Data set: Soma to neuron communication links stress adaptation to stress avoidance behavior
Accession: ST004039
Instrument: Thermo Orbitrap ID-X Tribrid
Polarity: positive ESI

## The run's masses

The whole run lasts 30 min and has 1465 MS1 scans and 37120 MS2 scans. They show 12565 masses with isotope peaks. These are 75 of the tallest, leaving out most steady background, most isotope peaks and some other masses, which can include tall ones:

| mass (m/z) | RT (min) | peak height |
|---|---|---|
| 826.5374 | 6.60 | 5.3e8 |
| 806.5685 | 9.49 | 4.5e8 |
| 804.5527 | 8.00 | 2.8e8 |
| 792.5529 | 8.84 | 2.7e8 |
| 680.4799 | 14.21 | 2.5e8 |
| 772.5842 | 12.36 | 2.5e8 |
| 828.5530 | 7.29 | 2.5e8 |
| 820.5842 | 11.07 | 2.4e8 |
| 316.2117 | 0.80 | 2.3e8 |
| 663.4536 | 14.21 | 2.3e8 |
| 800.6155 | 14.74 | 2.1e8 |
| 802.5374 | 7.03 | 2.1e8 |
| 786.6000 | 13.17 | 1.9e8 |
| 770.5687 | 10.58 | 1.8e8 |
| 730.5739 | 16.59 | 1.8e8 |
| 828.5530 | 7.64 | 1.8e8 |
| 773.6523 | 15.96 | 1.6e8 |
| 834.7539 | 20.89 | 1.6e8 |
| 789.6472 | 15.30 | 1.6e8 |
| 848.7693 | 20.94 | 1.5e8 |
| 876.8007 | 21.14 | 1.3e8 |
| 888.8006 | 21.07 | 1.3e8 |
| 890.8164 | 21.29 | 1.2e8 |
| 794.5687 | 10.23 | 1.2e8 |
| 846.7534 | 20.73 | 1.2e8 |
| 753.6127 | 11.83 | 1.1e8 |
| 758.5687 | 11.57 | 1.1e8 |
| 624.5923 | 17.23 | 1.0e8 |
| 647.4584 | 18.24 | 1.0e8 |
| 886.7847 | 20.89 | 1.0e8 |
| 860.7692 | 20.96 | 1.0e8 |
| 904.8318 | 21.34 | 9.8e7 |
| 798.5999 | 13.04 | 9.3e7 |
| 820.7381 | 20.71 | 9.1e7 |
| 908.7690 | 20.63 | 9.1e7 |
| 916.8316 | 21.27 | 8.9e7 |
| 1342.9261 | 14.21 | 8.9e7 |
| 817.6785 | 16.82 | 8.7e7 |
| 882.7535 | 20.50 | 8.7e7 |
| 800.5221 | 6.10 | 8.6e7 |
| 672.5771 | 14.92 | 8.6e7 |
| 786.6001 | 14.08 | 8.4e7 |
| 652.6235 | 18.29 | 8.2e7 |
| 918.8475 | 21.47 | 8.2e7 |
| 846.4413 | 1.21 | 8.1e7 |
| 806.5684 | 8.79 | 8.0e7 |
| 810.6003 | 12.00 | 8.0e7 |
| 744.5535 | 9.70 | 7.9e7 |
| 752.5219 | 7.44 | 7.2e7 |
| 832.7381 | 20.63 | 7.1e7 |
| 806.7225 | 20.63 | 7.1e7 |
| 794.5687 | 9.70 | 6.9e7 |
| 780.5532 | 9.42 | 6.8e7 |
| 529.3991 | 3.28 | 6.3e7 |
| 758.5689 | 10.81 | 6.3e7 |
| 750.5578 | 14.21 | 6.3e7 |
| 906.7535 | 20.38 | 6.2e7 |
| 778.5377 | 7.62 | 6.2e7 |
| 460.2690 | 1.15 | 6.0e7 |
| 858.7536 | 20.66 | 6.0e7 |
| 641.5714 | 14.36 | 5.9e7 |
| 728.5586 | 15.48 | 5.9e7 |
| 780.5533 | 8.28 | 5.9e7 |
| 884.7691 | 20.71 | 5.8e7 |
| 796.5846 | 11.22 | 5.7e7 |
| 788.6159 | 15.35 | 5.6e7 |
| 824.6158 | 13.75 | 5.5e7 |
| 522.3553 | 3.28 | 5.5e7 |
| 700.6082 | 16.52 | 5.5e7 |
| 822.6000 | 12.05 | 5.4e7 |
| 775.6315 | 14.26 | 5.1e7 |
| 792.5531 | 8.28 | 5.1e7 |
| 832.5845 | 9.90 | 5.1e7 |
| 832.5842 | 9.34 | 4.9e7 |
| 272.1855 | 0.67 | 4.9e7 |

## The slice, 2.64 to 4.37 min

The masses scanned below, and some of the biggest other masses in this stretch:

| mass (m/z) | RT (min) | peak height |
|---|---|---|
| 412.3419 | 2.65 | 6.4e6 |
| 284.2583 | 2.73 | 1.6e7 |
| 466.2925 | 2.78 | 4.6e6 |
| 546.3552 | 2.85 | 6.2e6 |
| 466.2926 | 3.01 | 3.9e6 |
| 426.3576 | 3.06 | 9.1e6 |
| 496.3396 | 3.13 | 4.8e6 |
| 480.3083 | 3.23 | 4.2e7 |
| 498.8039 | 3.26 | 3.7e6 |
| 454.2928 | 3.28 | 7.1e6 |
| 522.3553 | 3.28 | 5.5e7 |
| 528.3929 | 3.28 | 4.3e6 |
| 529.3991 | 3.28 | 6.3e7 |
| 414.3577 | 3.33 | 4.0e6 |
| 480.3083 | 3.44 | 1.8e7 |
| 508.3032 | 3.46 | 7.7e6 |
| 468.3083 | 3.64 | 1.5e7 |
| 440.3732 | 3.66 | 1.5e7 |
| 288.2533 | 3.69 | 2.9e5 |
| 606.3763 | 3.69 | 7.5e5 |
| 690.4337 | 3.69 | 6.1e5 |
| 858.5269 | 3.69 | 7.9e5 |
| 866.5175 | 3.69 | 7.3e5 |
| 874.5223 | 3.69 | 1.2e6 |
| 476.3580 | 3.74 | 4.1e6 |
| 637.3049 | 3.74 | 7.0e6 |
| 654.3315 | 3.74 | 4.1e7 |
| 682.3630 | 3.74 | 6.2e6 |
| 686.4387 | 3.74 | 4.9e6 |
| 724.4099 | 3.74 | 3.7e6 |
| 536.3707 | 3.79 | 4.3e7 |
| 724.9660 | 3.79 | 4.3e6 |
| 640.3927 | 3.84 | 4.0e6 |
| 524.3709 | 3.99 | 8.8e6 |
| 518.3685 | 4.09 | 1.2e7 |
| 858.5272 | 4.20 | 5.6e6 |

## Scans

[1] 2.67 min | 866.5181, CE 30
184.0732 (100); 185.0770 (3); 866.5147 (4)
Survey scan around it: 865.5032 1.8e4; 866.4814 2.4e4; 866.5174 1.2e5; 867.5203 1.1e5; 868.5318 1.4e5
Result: Ion formula probably C46H77NO12P+.
Possible structures for C46H76NO12P [M+H]+ (probability):
0.22 CCC=CCC(O)C=CC=CC=CC=CC(O)C(O)CCCC(=O)OCC(COP(=O)([O-])OCC[N+](C)(C)C)OC(=O)CCCCCCCCc1oc(CCC)c(C)c1C
0.20 CCC=CCC(O)C=CC=CC=CC=CC(O)C(O)CCCC(=O)OC(COC(=O)CCCCCCCCc1oc(CCC)c(C)c1C)COP(=O)([O-])OCC[N+](C)(C)C
0.58 something else

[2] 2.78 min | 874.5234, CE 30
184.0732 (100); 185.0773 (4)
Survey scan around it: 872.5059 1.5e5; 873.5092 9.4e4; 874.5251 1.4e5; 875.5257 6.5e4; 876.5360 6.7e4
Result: Ion formula probably C48H77NO11P+.

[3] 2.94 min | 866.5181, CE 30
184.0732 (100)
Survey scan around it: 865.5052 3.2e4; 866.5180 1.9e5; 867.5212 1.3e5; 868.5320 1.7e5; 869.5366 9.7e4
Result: Ion formula probably C46H77NO12P+.
Possible structures for C46H76NO12P [M+H]+ (probability):
0.22 CCC=CCC(O)C=CC=CC=CC=CC(O)C(O)CCCC(=O)OCC(COP(=O)([O-])OCC[N+](C)(C)C)OC(=O)CCCCCCCCc1oc(CCC)c(C)c1C
0.20 CCC=CCC(O)C=CC=CC=CC=CC(O)C(O)CCCC(=O)OC(COC(=O)CCCCCCCCc1oc(CCC)c(C)c1C)COP(=O)([O-])OCC[N+](C)(C)C
0.58 something else

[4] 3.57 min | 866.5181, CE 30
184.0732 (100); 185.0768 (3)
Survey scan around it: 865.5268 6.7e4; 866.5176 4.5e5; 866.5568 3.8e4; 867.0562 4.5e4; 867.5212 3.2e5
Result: Ion formula probably C46H77NO12P+.
Possible structures for C46H76NO12P [M+H]+ (probability):
0.22 CCC=CCC(O)C=CC=CC=CC=CC(O)C(O)CCCC(=O)OCC(COP(=O)([O-])OCC[N+](C)(C)C)OC(=O)CCCCCCCCc1oc(CCC)c(C)c1C
0.20 CCC=CCC(O)C=CC=CC=CC=CC(O)C(O)CCCC(=O)OC(COC(=O)CCCCCCCCc1oc(CCC)c(C)c1C)COP(=O)([O-])OCC[N+](C)(C)C
0.58 something else

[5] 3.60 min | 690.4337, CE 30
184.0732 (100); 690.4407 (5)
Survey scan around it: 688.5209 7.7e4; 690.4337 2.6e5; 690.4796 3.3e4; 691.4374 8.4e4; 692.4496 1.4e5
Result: Ion formula probably C35H65NO10P+. Another ion of the same compound would help confirm this.

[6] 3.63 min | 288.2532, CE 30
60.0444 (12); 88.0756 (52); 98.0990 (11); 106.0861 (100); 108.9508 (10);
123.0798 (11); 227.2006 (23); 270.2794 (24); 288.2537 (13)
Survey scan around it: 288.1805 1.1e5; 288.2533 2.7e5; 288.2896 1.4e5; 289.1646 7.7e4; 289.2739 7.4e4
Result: Assigned ions: 227.2006 C14H27O2+, 106.0861 C4H12NO2+, 88.0756 C4H10NO+, 60.0444 C2H6NO+. Lauryl diethanolamide, CCCCCCCCCCCC(=O)N(CCO)CCO or a close isomer (C16H33NO3, [M+H]+). Class: Fatty Acyls.
Possible structures for C16H33NO3 [M+H]+ (probability):
0.15 Lauryl diethanolamide, CCCCCCCCCCCC(=O)N(CCO)CCO
0.85 something else

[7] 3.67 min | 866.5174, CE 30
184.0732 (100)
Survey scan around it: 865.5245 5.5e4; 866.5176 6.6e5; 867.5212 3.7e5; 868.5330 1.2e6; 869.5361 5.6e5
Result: Ion formula probably C46H77NO12P+.
Possible structures for C46H76NO12P [M+H]+ (probability):
0.22 CCC=CCC(O)C=CC=CC=CC=CC(O)C(O)CCCC(=O)OCC(COP(=O)([O-])OCC[N+](C)(C)C)OC(=O)CCCCCCCCc1oc(CCC)c(C)c1C
0.20 CCC=CCC(O)C=CC=CC=CC=CC(O)C(O)CCCC(=O)OC(COC(=O)CCCCCCCCc1oc(CCC)c(C)c1C)COP(=O)([O-])OCC[N+](C)(C)C
0.58 something else

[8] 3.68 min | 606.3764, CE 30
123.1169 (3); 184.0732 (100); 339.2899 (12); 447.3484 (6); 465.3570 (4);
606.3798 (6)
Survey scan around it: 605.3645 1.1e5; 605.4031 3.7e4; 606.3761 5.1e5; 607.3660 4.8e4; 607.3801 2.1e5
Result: Peaks explained: 465.3570 C28H49O5+, 184.0732 C5H15NO4P+. Likely formula C30H56NO9P ([M+H]+, ion C30H57NO9P+). Class: Glycerophospholipids.

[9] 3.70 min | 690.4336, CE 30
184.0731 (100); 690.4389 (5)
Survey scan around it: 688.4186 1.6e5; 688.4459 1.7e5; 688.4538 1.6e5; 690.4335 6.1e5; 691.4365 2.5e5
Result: Tentatively the lipid PS 29:2 (C35H64NO10P, [M+H]+).

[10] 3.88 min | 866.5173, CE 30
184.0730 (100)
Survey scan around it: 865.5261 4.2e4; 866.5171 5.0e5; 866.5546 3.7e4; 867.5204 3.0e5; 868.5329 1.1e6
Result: Ion formula probably C46H77NO12P+.
Possible structures for C46H76NO12P [M+H]+ (probability):
0.22 CCC=CCC(O)C=CC=CC=CC=CC(O)C(O)CCCC(=O)OCC(COP(=O)([O-])OCC[N+](C)(C)C)OC(=O)CCCCCCCCc1oc(CCC)c(C)c1C
0.20 CCC=CCC(O)C=CC=CC=CC=CC(O)C(O)CCCC(=O)OC(COC(=O)CCCCCCCCc1oc(CCC)c(C)c1C)COP(=O)([O-])OCC[N+](C)(C)C
0.58 something else

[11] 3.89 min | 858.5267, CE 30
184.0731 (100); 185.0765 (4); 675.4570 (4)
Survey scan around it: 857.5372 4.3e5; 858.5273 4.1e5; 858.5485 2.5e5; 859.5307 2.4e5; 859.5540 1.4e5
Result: Ion formula probably C46H78NNaO10P+. Another ion of the same compound would help confirm this.

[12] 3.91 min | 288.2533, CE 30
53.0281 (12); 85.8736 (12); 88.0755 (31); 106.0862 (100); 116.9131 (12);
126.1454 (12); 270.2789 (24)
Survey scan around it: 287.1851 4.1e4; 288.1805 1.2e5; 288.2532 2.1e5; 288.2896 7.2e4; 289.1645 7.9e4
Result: Tentatively Lauryl diethanolamide, CCCCCCCCCCCC(=O)N(CCO)CCO or a related isomer (C16H33NO3, [M+H]+). This scan alone may not settle the call. The spectrum may be mixed.
Possible structures for C16H33NO3 [M+H]+ (probability):
0.29 Lauryl diethanolamide, CCCCCCCCCCCC(=O)N(CCO)CCO
0.71 something else

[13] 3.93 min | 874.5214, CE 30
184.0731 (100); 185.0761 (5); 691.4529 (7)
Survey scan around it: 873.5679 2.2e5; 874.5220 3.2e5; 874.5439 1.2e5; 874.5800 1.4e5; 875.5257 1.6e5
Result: Ion formula probably C46H78NNaO11P+. Another ion of the same compound would help confirm this.

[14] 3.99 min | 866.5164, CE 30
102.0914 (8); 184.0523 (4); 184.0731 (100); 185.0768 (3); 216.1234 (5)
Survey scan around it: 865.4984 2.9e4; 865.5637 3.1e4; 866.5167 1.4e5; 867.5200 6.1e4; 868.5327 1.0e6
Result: Ion formula probably C46H77NO12P+.
Possible structures for C46H76NO12P [M+H]+ (probability):
0.22 CCC=CCC(O)C=CC=CC=CC=CC(O)C(O)CCCC(=O)OCC(COP(=O)([O-])OCC[N+](C)(C)C)OC(=O)CCCCCCCCc1oc(CCC)c(C)c1C
0.20 CCC=CCC(O)C=CC=CC=CC=CC(O)C(O)CCCC(=O)OC(COC(=O)CCCCCCCCc1oc(CCC)c(C)c1C)COP(=O)([O-])OCC[N+](C)(C)C
0.58 something else

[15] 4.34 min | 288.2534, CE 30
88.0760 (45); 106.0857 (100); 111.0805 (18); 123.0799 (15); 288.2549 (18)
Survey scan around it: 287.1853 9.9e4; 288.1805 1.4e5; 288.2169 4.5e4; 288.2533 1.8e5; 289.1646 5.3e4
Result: Tentatively Lauryl diethanolamide, CCCCCCCCCCCC(=O)N(CCO)CCO or a related isomer (C16H33NO3, [M+H]+). The spectrum may be mixed.
Possible structures for C16H33NO3 [M+H]+ (probability):
0.48 Lauryl diethanolamide, CCCCCCCCCCCC(=O)N(CCO)CCO
0.52 something else

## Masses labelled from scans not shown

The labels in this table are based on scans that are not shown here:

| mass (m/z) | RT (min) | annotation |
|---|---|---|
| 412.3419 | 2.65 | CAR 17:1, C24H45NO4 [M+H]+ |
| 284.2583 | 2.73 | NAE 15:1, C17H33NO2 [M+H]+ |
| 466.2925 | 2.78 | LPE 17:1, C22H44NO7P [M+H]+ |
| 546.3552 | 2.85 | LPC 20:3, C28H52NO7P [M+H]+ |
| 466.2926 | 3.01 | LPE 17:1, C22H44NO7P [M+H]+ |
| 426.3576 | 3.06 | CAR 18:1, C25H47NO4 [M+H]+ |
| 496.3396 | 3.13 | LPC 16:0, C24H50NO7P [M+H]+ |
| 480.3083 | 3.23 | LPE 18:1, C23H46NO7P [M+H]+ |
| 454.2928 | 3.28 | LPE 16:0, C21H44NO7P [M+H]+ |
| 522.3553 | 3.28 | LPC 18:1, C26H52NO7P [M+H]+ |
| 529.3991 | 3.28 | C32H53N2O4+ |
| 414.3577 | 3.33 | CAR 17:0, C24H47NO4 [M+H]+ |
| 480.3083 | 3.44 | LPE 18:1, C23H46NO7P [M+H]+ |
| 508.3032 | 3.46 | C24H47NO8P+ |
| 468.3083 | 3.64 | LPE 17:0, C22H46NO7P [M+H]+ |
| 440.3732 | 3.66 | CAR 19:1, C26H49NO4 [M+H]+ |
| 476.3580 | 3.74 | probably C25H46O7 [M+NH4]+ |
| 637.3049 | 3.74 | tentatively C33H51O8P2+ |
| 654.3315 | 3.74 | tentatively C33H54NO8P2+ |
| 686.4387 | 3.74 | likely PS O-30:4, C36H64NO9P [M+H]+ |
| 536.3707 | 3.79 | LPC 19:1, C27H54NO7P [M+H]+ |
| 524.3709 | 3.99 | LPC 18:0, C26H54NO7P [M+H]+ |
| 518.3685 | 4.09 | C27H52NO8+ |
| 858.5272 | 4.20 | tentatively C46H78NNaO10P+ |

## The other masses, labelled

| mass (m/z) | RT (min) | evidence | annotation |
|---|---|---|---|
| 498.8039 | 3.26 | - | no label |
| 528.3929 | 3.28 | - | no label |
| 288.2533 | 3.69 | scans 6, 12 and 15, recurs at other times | Lauryl diethanolamide or an isomer, C16H33NO3 [M+H]+, usually a lab contaminant (perhaps background, or a peak's tail) |
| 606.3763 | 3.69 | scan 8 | probably C30H56NO9P [M+H]+ |
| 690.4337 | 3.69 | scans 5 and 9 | tentatively PS 29:2, C35H64NO10P [M+H]+ |
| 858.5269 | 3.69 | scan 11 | tentatively C46H78NNaO10P+ |
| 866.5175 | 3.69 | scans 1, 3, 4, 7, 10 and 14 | tentatively C46H77NO12P+ |
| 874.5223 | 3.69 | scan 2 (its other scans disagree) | tentatively C48H77NO11P+ |
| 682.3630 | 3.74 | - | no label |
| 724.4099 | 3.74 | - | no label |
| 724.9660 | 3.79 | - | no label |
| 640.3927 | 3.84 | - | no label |